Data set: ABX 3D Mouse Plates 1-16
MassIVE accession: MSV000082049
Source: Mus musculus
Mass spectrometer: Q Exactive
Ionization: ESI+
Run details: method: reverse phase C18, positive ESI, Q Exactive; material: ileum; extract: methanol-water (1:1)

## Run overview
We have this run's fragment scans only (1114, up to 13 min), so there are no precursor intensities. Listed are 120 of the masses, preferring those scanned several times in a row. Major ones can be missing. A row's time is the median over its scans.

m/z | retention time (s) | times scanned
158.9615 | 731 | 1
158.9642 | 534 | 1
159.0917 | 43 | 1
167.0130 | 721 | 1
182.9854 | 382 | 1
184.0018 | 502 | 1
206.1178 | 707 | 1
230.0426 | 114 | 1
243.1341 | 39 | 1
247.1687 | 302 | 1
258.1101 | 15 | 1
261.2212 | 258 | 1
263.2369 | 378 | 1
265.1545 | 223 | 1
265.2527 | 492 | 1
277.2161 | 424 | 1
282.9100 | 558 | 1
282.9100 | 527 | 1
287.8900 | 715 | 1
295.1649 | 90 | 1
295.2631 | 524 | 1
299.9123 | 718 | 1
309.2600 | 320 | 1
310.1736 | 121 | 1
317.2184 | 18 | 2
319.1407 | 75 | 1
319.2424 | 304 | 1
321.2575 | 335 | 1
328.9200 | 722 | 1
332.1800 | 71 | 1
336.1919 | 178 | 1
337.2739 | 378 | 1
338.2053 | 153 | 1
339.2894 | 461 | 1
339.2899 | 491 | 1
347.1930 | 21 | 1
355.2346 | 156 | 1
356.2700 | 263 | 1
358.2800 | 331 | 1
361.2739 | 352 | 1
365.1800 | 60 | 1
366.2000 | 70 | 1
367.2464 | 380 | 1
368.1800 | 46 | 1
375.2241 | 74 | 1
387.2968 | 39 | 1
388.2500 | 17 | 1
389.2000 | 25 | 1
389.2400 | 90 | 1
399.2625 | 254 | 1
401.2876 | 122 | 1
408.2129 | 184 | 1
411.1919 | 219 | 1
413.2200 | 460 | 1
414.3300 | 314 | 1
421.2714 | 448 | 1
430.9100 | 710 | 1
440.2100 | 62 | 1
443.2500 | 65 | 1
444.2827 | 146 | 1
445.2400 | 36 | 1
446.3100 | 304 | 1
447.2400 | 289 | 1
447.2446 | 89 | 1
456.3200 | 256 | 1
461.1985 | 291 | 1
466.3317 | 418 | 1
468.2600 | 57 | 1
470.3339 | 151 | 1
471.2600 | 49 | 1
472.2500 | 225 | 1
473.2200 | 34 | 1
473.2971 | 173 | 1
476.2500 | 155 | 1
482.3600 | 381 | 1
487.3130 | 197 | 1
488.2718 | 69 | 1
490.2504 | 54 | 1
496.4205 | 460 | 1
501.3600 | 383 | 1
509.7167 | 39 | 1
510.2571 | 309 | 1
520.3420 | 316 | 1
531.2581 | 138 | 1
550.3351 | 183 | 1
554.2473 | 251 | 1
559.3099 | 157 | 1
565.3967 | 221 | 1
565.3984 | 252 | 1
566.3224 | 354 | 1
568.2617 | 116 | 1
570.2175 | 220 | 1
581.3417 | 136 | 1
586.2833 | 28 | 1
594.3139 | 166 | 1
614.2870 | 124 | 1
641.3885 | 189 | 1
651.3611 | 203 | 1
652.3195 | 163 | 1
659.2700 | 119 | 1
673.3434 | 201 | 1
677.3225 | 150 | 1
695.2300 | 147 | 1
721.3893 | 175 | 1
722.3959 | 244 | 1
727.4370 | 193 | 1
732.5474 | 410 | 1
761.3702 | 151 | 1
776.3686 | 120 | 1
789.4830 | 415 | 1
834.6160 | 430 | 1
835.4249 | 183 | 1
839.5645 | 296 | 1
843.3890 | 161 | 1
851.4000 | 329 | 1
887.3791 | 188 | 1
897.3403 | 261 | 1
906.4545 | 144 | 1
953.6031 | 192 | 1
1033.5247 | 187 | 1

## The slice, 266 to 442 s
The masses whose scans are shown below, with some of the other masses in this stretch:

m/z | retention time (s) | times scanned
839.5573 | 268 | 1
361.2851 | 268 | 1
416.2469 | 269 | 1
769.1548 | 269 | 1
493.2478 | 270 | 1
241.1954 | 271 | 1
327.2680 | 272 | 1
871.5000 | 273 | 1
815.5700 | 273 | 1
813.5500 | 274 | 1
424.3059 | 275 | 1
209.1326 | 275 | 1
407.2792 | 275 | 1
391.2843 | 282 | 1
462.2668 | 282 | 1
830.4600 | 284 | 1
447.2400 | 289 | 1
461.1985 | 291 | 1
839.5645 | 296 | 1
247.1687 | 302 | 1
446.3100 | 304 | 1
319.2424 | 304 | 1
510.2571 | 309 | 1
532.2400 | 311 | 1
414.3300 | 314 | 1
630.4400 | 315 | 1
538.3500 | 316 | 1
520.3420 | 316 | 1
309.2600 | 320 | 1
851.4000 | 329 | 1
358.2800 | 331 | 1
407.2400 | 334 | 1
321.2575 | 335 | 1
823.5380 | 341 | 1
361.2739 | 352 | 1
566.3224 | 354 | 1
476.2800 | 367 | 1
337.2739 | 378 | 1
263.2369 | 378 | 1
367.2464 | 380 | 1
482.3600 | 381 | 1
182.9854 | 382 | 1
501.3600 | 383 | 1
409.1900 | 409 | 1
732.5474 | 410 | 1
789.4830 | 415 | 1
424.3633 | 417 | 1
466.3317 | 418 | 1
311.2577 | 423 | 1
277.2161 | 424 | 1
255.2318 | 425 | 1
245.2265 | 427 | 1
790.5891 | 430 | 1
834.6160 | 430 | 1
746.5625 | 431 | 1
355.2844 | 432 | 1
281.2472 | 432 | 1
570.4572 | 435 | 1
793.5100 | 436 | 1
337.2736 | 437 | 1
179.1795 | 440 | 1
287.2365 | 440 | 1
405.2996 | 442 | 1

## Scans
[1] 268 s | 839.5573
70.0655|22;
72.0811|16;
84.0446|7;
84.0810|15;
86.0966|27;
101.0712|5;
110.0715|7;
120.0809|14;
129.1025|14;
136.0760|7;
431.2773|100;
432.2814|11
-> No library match. No formula scored well. By mass alone: 136.0760 C8H10NO+, 120.0809 C8H10N+, 110.0715 C5H8N3+, 101.0712 C4H9N2O+, 86.0966 C5H12N+, 84.0810 C5H10N+, 84.0446 C4H6NO+, 72.0811 C4H10N+, 70.0655 C4H8N+.

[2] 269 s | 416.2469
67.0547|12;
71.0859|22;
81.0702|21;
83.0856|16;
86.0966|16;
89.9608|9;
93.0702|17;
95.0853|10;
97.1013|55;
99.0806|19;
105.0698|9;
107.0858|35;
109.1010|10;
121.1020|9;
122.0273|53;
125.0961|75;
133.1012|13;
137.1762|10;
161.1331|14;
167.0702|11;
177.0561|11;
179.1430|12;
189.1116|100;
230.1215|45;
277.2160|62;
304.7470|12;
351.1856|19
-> Ion formula probably C21H38NO5S+.
Possible structures for C21H37NO5S [M+H]+ (probability):
0.15 CCCCCC=CC(CC(=O)CCCCCCCC(=O)O)SCC(N)C(=O)O (in silico)
0.85 other
Peak formulas, by exact mass:
351.1856 C19H29NO3S+•
277.2160 C18H29O2+ (loss of C3H9NO3S)
230.1215 C11H20NO2S+ (loss of C10H18O3)
189.1116 C9H17O4+
179.1430 C12H19O+
167.0702 C9H11O3+
161.1331 C12H17+
133.1012 C10H13+
125.0961 C8H13O+
122.0273 C3H8NO2S+
121.1020 C9H13+
109.1010 C8H13+
107.0858 C8H11+
105.0698 C8H9+
99.0806 C6H11O+
97.1013 C7H13+
95.0853 C7H11+
93.0702 C7H9+
86.0966 C5H12N+
83.0856 C6H11+
81.0702 C6H9+
71.0859 C5H11+
67.0547 C5H7+

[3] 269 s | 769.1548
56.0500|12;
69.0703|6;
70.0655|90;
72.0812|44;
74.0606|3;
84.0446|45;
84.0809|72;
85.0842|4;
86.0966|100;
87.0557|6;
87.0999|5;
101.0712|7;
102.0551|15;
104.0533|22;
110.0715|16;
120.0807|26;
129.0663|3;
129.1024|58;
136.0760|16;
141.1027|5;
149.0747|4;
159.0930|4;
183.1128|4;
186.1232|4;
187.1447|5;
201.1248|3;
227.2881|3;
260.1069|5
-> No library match. No formula scored well. By mass alone: 136.0760 C8H10NO+, 120.0807 C8H10N+, 110.0715 C5H8N3+, 102.0551 C4H8NO2+, 101.0712 C4H9N2O+, 87.0557 C3H7N2O+, 86.0966 C5H12N+, 84.0809 C5H10N+, 84.0446 C4H6NO+, 72.0812 C4H10N+, 70.0655 C4H8N+, 69.0703 C5H9+, 56.0500 C3H6N+.

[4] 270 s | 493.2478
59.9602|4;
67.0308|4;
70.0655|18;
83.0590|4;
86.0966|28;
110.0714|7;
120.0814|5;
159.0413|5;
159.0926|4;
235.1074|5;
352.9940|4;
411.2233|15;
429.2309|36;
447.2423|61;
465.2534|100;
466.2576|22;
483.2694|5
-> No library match. Formula candidates: C24H37N4O5S+ 0.43. Precursor loses CO to 465.2534, CH2O2 to 447.2423, CH2O2 + H2O to 429.2309. By mass alone: 110.0714 C5H8N3+, 86.0966 C5H12N+, 70.0655 C4H8N+.

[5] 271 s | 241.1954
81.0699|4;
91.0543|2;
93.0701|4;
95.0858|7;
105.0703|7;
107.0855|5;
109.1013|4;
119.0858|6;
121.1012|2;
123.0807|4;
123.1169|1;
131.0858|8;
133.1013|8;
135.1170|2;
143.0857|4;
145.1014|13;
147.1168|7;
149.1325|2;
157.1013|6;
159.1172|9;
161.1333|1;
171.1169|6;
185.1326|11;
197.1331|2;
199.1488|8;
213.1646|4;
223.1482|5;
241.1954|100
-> Likely formula C18H28O2 ([M+H-2H2O]+, ion C18H25+).
Possible structures (probability):
0.26 19 norandrosterone, CC12CCC3C4CCC(O)CC4CCC3C1CCC2=O as [M+H-2H2O]+
0.08 CC1=C2CCC3C4=C(CCC3C2CC1)CC(O)CC4 as [M+H-H2O]+
0.03 CC12CCC3C4=C(CCCC4)CCC3C1CCC2=O as [M+H-H2O]+
0.63 other
Peak formulas, by exact mass:
241.1954 C18H25+ (precursor)
213.1646 C16H21+ (loss of C2H4)
199.1488 C15H19+ (loss of C3H6)
197.1331 C15H17+ (loss of C3H8)
185.1326 C14H17+ (loss of C4H8)
171.1169 C13H15+ (loss of C5H10)
161.1333 C12H17+ (loss of C6H8)
159.1172 C12H15+ (loss of C6H10)
157.1013 C12H13+ (loss of C6H12)
149.1325 C11H17+ (loss of C7H8)
147.1168 C11H15+ (loss of C7H10)
145.1014 C11H13+ (loss of C7H12)
143.0857 C11H11+ (loss of C7H14)
135.1170 C10H15+ (loss of C8H10)
133.1013 C10H13+ (loss of C8H12)
131.0858 C10H11+ (loss of C8H14)
123.1169 C9H15+ (loss of C9H10)
121.1012 C9H13+ (loss of C9H12)
119.0858 C9H11+ (loss of C9H14)
109.1013 C8H13+ (loss of C10H12)
107.0855 C8H11+ (loss of C10H14)
105.0703 C8H9+ (loss of C10H16)
95.0858 C7H11+ (loss of C11H14)
93.0701 C7H9+ (loss of C11H16)
91.0543 C7H7+ (loss of C11H18)
81.0699 C6H9+ (loss of C12H16)

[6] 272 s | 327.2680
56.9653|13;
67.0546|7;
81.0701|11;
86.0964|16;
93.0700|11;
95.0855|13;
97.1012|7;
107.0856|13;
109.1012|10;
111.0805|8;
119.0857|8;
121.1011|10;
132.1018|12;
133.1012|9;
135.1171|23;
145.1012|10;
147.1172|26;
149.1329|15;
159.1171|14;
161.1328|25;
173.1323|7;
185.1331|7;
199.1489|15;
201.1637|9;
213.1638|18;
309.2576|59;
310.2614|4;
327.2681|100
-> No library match. No formula scored well. Precursor loses H2O to 309.2576. By mass alone: 173.1323 C13H17+, 161.1328 C12H17+, 159.1171 C12H15+, 149.1329 C11H17+, 147.1172 C11H15+, 145.1012 C11H13+, 135.1171 C10H15+, 133.1012 C10H13+, 121.1011 C9H13+, 119.0857 C9H11+, 111.0805 C7H11O+, 109.1012 C8H13+, 107.0856 C8H11+, 97.1012 C7H13+, 95.0855 C7H11+, 93.0700 C7H9+, 86.0964 C5H12N+, 81.0701 C6H9+, 67.0546 C5H7+.

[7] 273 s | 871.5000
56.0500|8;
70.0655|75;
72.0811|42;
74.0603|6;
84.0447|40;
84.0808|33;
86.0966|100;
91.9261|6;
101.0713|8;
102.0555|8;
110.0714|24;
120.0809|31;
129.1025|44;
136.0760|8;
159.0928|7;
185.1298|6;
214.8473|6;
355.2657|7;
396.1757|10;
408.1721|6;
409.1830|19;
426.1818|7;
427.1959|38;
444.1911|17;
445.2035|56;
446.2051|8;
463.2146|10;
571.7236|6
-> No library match. No formula scored well. By mass alone: 136.0760 C8H10NO+, 120.0809 C8H10N+, 110.0714 C5H8N3+, 102.0555 C4H8NO2+, 101.0713 C4H9N2O+, 86.0966 C5H12N+, 84.0808 C5H10N+, 84.0447 C4H6NO+, 74.0603 C3H8NO+, 72.0811 C4H10N+, 70.0655 C4H8N+, 56.0500 C3H6N+.

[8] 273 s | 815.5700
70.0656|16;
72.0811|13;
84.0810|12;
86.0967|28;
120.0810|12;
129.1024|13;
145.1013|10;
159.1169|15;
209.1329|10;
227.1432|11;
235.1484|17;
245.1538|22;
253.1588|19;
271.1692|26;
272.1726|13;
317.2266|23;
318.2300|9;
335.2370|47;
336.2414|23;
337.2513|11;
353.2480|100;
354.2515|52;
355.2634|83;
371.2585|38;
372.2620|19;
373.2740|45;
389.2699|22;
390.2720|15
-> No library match. No formula scored well. By mass alone: 159.1169 C12H15+, 145.1013 C11H13+, 120.0810 C8H10N+, 86.0967 C5H12N+, 84.0810 C5H10N+, 72.0811 C4H10N+, 70.0656 C4H8N+.

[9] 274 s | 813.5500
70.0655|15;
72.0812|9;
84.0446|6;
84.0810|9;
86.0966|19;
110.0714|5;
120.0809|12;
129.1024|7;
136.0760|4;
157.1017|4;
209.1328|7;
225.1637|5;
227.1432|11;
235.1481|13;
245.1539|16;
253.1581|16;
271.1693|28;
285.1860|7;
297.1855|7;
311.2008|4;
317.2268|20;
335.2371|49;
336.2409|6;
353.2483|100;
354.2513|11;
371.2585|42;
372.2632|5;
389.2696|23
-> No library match. No formula scored well. By mass alone: 120.0809 C8H10N+, 110.0714 C5H8N3+, 86.0966 C5H12N+, 84.0810 C5H10N+, 84.0446 C4H6NO+, 72.0812 C4H10N+, 70.0655 C4H8N+.

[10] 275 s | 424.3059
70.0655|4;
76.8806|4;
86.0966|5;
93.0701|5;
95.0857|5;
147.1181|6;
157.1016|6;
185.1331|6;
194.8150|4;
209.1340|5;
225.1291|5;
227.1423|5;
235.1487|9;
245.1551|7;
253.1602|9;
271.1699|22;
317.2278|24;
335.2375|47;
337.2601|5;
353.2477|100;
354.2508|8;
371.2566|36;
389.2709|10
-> [M+NH4]+ of C24H38O5; best candidate, uncertain: 7-Ketodeoxycholic acid, CC(CCC(=O)O)C1CCC2C3C(=O)CC4CC(O)CCC4(C)C3CC(O)C12C. Class: Steroids and steroid derivatives.
Possible structures for C24H38O5 [M+NH4]+ (probability):
0.64 7-Ketodeoxycholic acid, CC(CCC(=O)O)C1CCC2C3C(=O)CC4CC(O)CCC4(C)C3CC(O)C12C
0.36 other
Peak formulas, by exact mass:
389.2709 C24H37O4+ (loss of H2O + NH3)
353.2477 C24H33O2+
335.2375 C24H31O+
185.1331 C14H17+
157.1016 C12H13+
95.0857 C7H11+
93.0701 C7H9+

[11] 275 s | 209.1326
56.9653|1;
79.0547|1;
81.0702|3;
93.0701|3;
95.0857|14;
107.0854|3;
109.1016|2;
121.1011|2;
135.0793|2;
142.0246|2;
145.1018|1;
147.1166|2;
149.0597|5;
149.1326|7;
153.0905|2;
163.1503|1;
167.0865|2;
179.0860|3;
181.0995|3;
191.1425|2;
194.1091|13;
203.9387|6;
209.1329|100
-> Ion formula probably C16H17+.
Peak formulas, by exact mass:
209.1329 C16H17+ (precursor)
194.1091 C15H14+•
179.0860 C14H11+ (loss of C2H6)
167.0865 C13H11+ (loss of C3H6)
145.1018 C11H13+ (loss of C5H4)
121.1011 C9H13+ (loss of C7H4)
109.1016 C8H13+ (loss of C8H4)
107.0854 C8H11+ (loss of C8H6)
95.0857 C7H11+ (loss of C9H6)
93.0701 C7H9+ (loss of C9H8)
81.0702 C6H9+ (loss of C10H8)
79.0547 C6H7+ (loss of C10H10)

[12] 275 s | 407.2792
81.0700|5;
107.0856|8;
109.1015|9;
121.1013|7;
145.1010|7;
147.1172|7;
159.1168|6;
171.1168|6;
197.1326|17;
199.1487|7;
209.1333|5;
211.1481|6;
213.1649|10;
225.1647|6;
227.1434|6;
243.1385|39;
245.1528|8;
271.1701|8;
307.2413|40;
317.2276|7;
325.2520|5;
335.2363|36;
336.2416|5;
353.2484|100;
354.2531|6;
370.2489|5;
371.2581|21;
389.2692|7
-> Elutes with scan 10, and the two masses fit one molecule, C24H38O5, as [M+NH4]+ there and [M+H]+ here. From this scan alone: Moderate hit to 3-alpha-7-beta-12-keto, CC(CCC(=O)O)C1CCC2C3C(O)CC4CC(O)CCC4(C)C3CC(=O)C12C; C24H38O5 as [M+H]+. The formula is firmer than the structure. Class: Steroids and steroid derivatives.
Peak formulas, by exact mass:
389.2692 C24H37O4+ (loss of H2O)
371.2581 C24H35O3+ (loss of 2 H2O)
353.2484 C24H33O2+ (loss of 3 H2O)
335.2363 C24H31O+
325.2520 C23H33O+
317.2276 C24H29+
307.2413 C23H31+
213.1649 C16H21+ (loss of C8H18O5)
211.1481 C16H19+
199.1487 C15H19+
197.1326 C15H17+
171.1168 C13H15+
159.1168 C12H15+
147.1172 C11H15+
145.1010 C11H13+
121.1013 C9H13+
109.1015 C8H13+
107.0856 C8H11+
81.0700 C6H9+

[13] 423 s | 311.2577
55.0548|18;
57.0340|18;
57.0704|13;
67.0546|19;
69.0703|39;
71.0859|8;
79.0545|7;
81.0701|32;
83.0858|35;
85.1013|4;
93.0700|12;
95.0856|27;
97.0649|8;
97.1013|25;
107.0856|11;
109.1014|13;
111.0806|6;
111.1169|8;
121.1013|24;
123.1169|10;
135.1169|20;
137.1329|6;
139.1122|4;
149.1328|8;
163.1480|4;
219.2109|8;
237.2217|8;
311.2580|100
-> Composition C19H35O3+; not identified further.
Peak formulas, by exact mass:
311.2580 C19H35O3+ (precursor)
237.2217 C16H29O+ (loss of C3H6O2)
219.2109 C16H27+ (loss of C3H8O3)
163.1480 C12H19+ (loss of C7H16O3)
149.1328 C11H17+ (loss of C8H18O3)
139.1122 C9H15O+ (loss of C10H20O2)
137.1329 C10H17+ (loss of C9H18O3)
135.1169 C10H15+ (loss of C9H20O3)
123.1169 C9H15+ (loss of C10H20O3)
121.1013 C9H13+ (loss of C10H22O3)
111.1169 C8H15+
111.0806 C7H11O+
109.1014 C8H13+
107.0856 C8H11+
97.1013 C7H13+
97.0649 C6H9O+
95.0856 C7H11+
93.0700 C7H9+
85.1013 C6H13+
83.0858 C6H11+
81.0701 C6H9+
79.0545 C6H7+
71.0859 C5H11+
69.0703 C5H9+
67.0546 C5H7+
57.0704 C4H9+
57.0340 C3H5O+
55.0548 C4H7+

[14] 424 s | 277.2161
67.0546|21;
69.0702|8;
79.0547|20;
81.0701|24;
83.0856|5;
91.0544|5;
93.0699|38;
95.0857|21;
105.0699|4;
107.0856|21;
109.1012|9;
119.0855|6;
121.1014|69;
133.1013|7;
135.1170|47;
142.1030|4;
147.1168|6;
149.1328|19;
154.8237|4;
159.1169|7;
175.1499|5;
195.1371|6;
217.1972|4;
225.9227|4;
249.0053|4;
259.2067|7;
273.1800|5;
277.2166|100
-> Composition C18H29O2+; not identified further. Class: Fatty Acyls.
Peak formulas, by exact mass:
277.2166 C18H29O2+ (precursor)
259.2067 C18H27O+ (loss of H2O)
159.1169 C12H15+ (loss of C6H14O2)
149.1328 C11H17+ (loss of C7H12O2)
147.1168 C11H15+ (loss of C7H14O2)
135.1170 C10H15+ (loss of C8H14O2)
133.1013 C10H13+ (loss of C8H16O2)
121.1014 C9H13+ (loss of C9H16O2)
119.0855 C9H11+ (loss of C9H18O2)
109.1012 C8H13+ (loss of C10H16O2)
107.0856 C8H11+ (loss of C10H18O2)
105.0699 C8H9+ (loss of C10H20O2)
95.0857 C7H11+ (loss of C11H18O2)
93.0699 C7H9+ (loss of C11H20O2)
91.0544 C7H7+ (loss of C11H22O2)
83.0856 C6H11+ (loss of C12H18O2)
81.0701 C6H9+ (loss of C12H20O2)
79.0547 C6H7+ (loss of C12H22O2)
69.0702 C5H9+
67.0546 C5H7+

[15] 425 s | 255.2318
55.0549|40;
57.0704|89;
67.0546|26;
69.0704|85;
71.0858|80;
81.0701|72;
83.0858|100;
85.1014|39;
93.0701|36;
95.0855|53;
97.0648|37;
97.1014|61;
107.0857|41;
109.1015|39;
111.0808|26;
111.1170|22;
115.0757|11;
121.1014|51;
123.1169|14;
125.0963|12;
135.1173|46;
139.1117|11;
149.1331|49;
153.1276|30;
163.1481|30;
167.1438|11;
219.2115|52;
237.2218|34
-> Composition C16H31O2+; not identified further. Class: Fatty Acyls.
Peak formulas, by exact mass:
237.2218 C16H29O+ (loss of H2O)
219.2115 C16H27+ (loss of 2 H2O)
167.1438 C11H19O+ (loss of C5H12O)
153.1276 C10H17O+ (loss of C6H14O)
139.1117 C9H15O+ (loss of C7H16O)
135.1173 C10H15+
125.0963 C8H13O+ (loss of C8H18O)
123.1169 C9H15+ (loss of C7H16O2)
121.1014 C9H13+
115.0757 C6H11O2+ (loss of C10H20)
111.1170 C8H15+ (loss of C8H16O2)
111.0808 C7H11O+ (loss of C9H20O)
109.1015 C8H13+ (loss of C8H18O2)
107.0857 C8H11+
97.1014 C7H13+ (loss of C9H18O2)
97.0648 C6H9O+ (loss of C10H22O)
95.0855 C7H11+ (loss of C9H20O2)
93.0701 C7H9+
85.1014 C6H13+ (loss of C10H18O2)
83.0858 C6H11+ (loss of C10H20O2)
81.0701 C6H9+ (loss of C10H22O2)
71.0858 C5H11+ (loss of C11H20O2)
69.0704 C5H9+ (loss of C11H22O2)
67.0546 C5H7+ (loss of C11H24O2)
57.0704 C4H9+ (loss of C12H22O2)
55.0549 C4H7+

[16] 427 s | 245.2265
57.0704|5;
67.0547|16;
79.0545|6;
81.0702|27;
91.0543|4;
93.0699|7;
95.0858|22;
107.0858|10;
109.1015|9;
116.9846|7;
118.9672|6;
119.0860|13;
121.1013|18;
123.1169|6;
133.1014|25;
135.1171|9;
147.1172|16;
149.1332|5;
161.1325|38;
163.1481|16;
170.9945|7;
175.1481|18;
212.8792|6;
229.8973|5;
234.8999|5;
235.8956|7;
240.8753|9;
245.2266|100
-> Composition C18H29+; not identified further.
Possible structures for C18H30O [M+H-H2O]+ (probability):
0.30 octadeca-7,9,12,15-tetraen-6-ol, CCC=CCC=CCC=CC=CC(O)CCCCC
0.06 octadeca-3,6,10,12-tetraen-9-ol, CCC=CCC=CCC(O)C=CC=CCCCCC
0.04 octadeca-4,6,9,12-tetraen-3-ol, CCCCCC=CCC=CCC=CC=CC(O)CC
0.60 other
Peak formulas, by exact mass:
245.2266 C18H29+ (precursor)
175.1481 C13H19+ (loss of C5H10)
163.1481 C12H19+ (loss of C6H10)
161.1325 C12H17+ (loss of C6H12)
149.1332 C11H17+ (loss of C7H12)
147.1172 C11H15+ (loss of C7H14)
135.1171 C10H15+ (loss of C8H14)
133.1014 C10H13+ (loss of C8H16)
123.1169 C9H15+ (loss of C9H14)
121.1013 C9H13+ (loss of C9H16)
119.0860 C9H11+ (loss of C9H18)
109.1015 C8H13+ (loss of C10H16)
107.0858 C8H11+ (loss of C10H18)
95.0858 C7H11+ (loss of C11H18)
93.0699 C7H9+ (loss of C11H20)
91.0543 C7H7+ (loss of C11H22)
81.0702 C6H9+ (loss of C12H20)
79.0545 C6H7+ (loss of C12H22)
67.0547 C5H7+ (loss of C13H22)
57.0704 C4H9+ (loss of C14H20)

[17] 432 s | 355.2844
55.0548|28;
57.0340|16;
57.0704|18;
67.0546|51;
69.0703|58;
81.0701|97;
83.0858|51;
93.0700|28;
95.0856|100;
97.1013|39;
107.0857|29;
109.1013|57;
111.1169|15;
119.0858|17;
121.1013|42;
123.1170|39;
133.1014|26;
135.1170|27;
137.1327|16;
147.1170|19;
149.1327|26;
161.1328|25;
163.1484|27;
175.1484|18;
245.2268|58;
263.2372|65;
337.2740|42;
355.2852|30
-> [M+H]+ of C21H38O4. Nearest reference: MG 18:2; the fit is partial. Double-bond position and branching are not determined. Compound class: monoacylglycerol.
Peak formulas, by exact mass:
355.2852 C21H39O4+ (precursor)
337.2740 C21H37O3+ (loss of H2O)
263.2372 C18H31O+ (loss of C3H8O3)
245.2268 C18H29+
175.1484 C13H19+
163.1484 C12H19+ (loss of C9H20O4)
161.1328 C12H17+
149.1327 C11H17+
147.1170 C11H15+
137.1327 C10H17+
135.1170 C10H15+
133.1014 C10H13+
123.1170 C9H15+
121.1013 C9H13+
119.0858 C9H11+
111.1169 C8H15+
109.1013 C8H13+
107.0857 C8H11+
97.1013 C7H13+
95.0856 C7H11+
93.0700 C7H9+
83.0858 C6H11+
81.0701 C6H9+

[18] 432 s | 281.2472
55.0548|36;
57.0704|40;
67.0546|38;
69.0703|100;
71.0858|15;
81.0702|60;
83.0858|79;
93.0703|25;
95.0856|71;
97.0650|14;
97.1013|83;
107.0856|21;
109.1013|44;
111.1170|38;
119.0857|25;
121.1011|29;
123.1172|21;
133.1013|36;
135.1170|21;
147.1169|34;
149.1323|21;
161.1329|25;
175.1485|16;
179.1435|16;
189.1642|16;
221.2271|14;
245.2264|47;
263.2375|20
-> Composition C18H33O2+; not identified further. Class: Fatty Acyls.
Peak formulas, by exact mass:
263.2375 C18H31O+ (loss of H2O)
245.2264 C18H29+ (loss of 2 H2O)
221.2271 C16H29+ (loss of C2H4O2)
179.1435 C12H19O+ (loss of C6H14O)
149.1323 C11H17+ (loss of C7H16O2)
147.1169 C11H15+
135.1170 C10H15+ (loss of C8H18O2)
133.1013 C10H13+
123.1172 C9H15+ (loss of C9H18O2)
121.1011 C9H13+ (loss of C9H20O2)
119.0857 C9H11+
111.1170 C8H15+ (loss of C10H18O2)
109.1013 C8H13+ (loss of C10H20O2)
107.0856 C8H11+ (loss of C10H22O2)
97.1013 C7H13+ (loss of C11H20O2)
97.0650 C6H9O+ (loss of C12H24O)
95.0856 C7H11+ (loss of C11H22O2)
93.0703 C7H9+ (loss of C11H24O2)
83.0858 C6H11+ (loss of C12H22O2)
81.0702 C6H9+
71.0858 C5H11+
69.0703 C5H9+
67.0546 C5H7+
57.0704 C4H9+
55.0548 C4H7+

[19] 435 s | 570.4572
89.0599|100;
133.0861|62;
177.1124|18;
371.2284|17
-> Likely formula C29H60O9 ([M+NH4]+, ion C29H64NO9+). Class: Organooxygen compounds.
Possible structures for C29H60O9 [M+NH4]+ (probability):
0.26 CCCCCCCCCCCC(C)OCCOCCOCCOCCOCCOCCOCCOCCO
0.14 CCCCCCCCCCCCCOCCOCCOCCOCCOCCOCCOCCOCCO
0.04 CCCCCCCCCCC(CC)OCCOCCOCCOCCOCCOCCOCCOCCO (in silico)
0.03 CCCCCCC(CCCCCC)OCCOCCOCCOCCOCCOCCOCCOCCO (in silico)
0.53 other
Peak formulas, by exact mass:
371.2284 C16H35O9+ (loss of C13H29N)
177.1124 C8H17O4+
133.0861 C6H13O3+
89.0599 C4H9O2+

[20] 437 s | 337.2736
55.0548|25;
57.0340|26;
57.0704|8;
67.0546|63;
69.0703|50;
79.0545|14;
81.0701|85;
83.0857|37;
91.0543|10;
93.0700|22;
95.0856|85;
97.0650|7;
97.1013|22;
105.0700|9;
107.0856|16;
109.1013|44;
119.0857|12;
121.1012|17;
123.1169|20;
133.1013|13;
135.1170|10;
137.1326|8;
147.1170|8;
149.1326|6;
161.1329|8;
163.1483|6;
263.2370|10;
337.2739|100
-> Composition C21H37O3+; not identified further.
Peak formulas, by exact mass:
337.2739 C21H37O3+ (precursor)
263.2370 C18H31O+ (loss of C3H6O2)
163.1483 C12H19+ (loss of C9H18O3)
161.1329 C12H17+ (loss of C9H20O3)
149.1326 C11H17+ (loss of C10H20O3)
147.1170 C11H15+ (loss of C10H22O3)
137.1326 C10H17+
135.1170 C10H15+
133.1013 C10H13+
123.1169 C9H15+
121.1012 C9H13+
119.0857 C9H11+
109.1013 C8H13+
107.0856 C8H11+
105.0700 C8H9+
97.1013 C7H13+
97.0650 C6H9O+
95.0856 C7H11+
93.0700 C7H9+
91.0543 C7H7+
83.0857 C6H11+
81.0701 C6H9+
79.0545 C6H7+
69.0703 C5H9+
67.0546 C5H7+
57.0704 C4H9+
57.0340 C3H5O+
55.0548 C4H7+

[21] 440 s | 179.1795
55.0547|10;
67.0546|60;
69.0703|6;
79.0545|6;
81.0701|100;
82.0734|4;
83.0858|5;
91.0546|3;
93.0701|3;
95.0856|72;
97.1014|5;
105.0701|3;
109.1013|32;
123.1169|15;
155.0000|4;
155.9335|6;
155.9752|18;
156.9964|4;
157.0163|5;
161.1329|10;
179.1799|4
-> Composition C13H23+; not identified further.
Peak formulas, by exact mass:
179.1799 C13H23+ (precursor)
123.1169 C9H15+ (loss of C4H8)
109.1013 C8H13+ (loss of C5H10)
97.1014 C7H13+ (loss of C6H10)
95.0856 C7H11+ (loss of C6H12)
83.0858 C6H11+ (loss of C7H12)
81.0701 C6H9+ (loss of C7H14)
79.0545 C6H7+ (loss of C7H16)
69.0703 C5H9+ (loss of C8H14)
67.0546 C5H7+ (loss of C8H16)
55.0547 C4H7+ (loss of C9H16)

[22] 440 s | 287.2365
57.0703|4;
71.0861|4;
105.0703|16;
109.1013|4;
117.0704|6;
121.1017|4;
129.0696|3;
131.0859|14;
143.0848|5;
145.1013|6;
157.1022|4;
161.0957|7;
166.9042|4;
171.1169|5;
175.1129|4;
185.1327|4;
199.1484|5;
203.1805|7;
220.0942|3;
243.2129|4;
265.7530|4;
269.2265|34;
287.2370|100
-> Composition C20H31O+; not identified further.
Peak formulas, by exact mass:
287.2370 C20H31O+ (precursor)
269.2265 C20H29+ (loss of H2O)
203.1805 C15H23+ (loss of C5H8O)
199.1484 C15H19+ (loss of C5H12O)
185.1327 C14H17+ (loss of C6H14O)
175.1129 C12H15O+ (loss of C8H16)
171.1169 C13H15+ (loss of C7H16O)
161.0957 C11H13O+ (loss of C9H18)
157.1022 C12H13+ (loss of C8H18O)
145.1013 C11H13+ (loss of C9H18O)
143.0848 C11H11+ (loss of C9H20O)
131.0859 C10H11+ (loss of C10H20O)
129.0696 C10H9+ (loss of C10H22O)
121.1017 C9H13+ (loss of C11H18O)
117.0704 C9H9+ (loss of C11H22O)
109.1013 C8H13+ (loss of C12H18O)
105.0703 C8H9+ (loss of C12H22O)
71.0861 C5H11+
57.0703 C4H9+

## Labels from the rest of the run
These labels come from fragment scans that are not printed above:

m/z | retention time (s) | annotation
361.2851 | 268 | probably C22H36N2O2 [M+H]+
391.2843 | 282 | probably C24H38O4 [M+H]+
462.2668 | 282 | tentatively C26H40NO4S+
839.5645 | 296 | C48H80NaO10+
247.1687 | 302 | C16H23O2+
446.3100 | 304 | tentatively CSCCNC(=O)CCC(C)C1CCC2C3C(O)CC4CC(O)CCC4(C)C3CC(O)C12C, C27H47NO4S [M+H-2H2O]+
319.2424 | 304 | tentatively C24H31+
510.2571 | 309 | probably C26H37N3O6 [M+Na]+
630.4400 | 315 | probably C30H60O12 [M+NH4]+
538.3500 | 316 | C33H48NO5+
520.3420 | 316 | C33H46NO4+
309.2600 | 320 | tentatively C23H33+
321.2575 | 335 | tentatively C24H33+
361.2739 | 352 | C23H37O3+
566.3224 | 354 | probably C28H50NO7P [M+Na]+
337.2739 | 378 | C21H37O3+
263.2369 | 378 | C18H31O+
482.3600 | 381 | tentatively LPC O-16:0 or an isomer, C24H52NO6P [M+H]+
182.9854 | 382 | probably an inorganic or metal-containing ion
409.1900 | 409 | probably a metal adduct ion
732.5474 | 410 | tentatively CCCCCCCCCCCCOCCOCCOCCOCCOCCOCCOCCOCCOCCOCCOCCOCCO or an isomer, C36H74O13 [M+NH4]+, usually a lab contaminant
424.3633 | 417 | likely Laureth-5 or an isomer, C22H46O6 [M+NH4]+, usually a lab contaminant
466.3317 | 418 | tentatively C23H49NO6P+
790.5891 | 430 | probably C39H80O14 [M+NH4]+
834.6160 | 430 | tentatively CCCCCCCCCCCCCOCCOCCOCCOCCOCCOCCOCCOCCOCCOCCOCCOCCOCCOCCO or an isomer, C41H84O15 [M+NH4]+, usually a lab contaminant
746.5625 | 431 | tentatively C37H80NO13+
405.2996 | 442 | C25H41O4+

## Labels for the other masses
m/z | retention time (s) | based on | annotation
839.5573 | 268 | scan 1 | unassigned
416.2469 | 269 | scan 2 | tentatively C21H38NO5S+
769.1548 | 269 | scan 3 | unassigned
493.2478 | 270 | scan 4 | unassigned
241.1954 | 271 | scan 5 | probably C18H28O2 [M+H-2H2O]+
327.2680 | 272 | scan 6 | unassigned
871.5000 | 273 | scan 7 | unassigned
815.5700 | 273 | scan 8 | unassigned
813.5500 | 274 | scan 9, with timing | probably [2M+H]+ of the molecule that gives 407.2792 (tentatively 3-alpha-7-beta-12-keto or an isomer)
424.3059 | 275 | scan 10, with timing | tentatively 7-Ketodeoxycholic acid, C24H38O5 [M+NH4]+, though it may just be [M+NH4]+ of the molecule that gives 407.2792 (tentatively 3-alpha-7-beta-12-keto or an isomer)
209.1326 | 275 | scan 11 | tentatively C16H17+
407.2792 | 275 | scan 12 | tentatively 3-alpha-7-beta-12-keto or an isomer, C24H38O5 [M+H]+
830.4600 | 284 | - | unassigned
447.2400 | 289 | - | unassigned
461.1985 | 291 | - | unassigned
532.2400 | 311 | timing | probably [M+2Na-H]+ of the molecule that gives 510.2571 (C26H37N3O6)
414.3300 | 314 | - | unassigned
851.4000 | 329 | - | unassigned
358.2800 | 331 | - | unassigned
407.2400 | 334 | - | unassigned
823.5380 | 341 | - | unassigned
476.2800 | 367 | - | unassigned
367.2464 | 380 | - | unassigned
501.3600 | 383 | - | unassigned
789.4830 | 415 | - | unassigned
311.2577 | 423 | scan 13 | C19H35O3+
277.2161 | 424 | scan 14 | C18H29O2+
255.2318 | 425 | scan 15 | C16H31O2+
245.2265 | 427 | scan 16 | C18H29+
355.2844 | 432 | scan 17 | tentatively MG 18:2 or an isomer, C21H38O4 [M+H]+
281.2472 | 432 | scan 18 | C18H33O2+
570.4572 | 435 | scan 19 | probably C29H60O9 [M+NH4]+
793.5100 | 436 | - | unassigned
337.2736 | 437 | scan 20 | C21H37O3+
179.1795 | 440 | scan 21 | C13H23+
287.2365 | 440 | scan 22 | C20H31O+

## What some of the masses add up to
- At 275 s, 2 masses probably come from one molecule, tentatively 3-alpha-7-beta-12-keto or an isomer (C24H38O5): 407.2792 [M+H]+ and 813.5500 [2M+H]+.
- At 309 s, 2 masses probably come from one molecule, C26H37N3O6: 510.2571 [M+Na]+ and 532.2400 [M+2Na-H]+.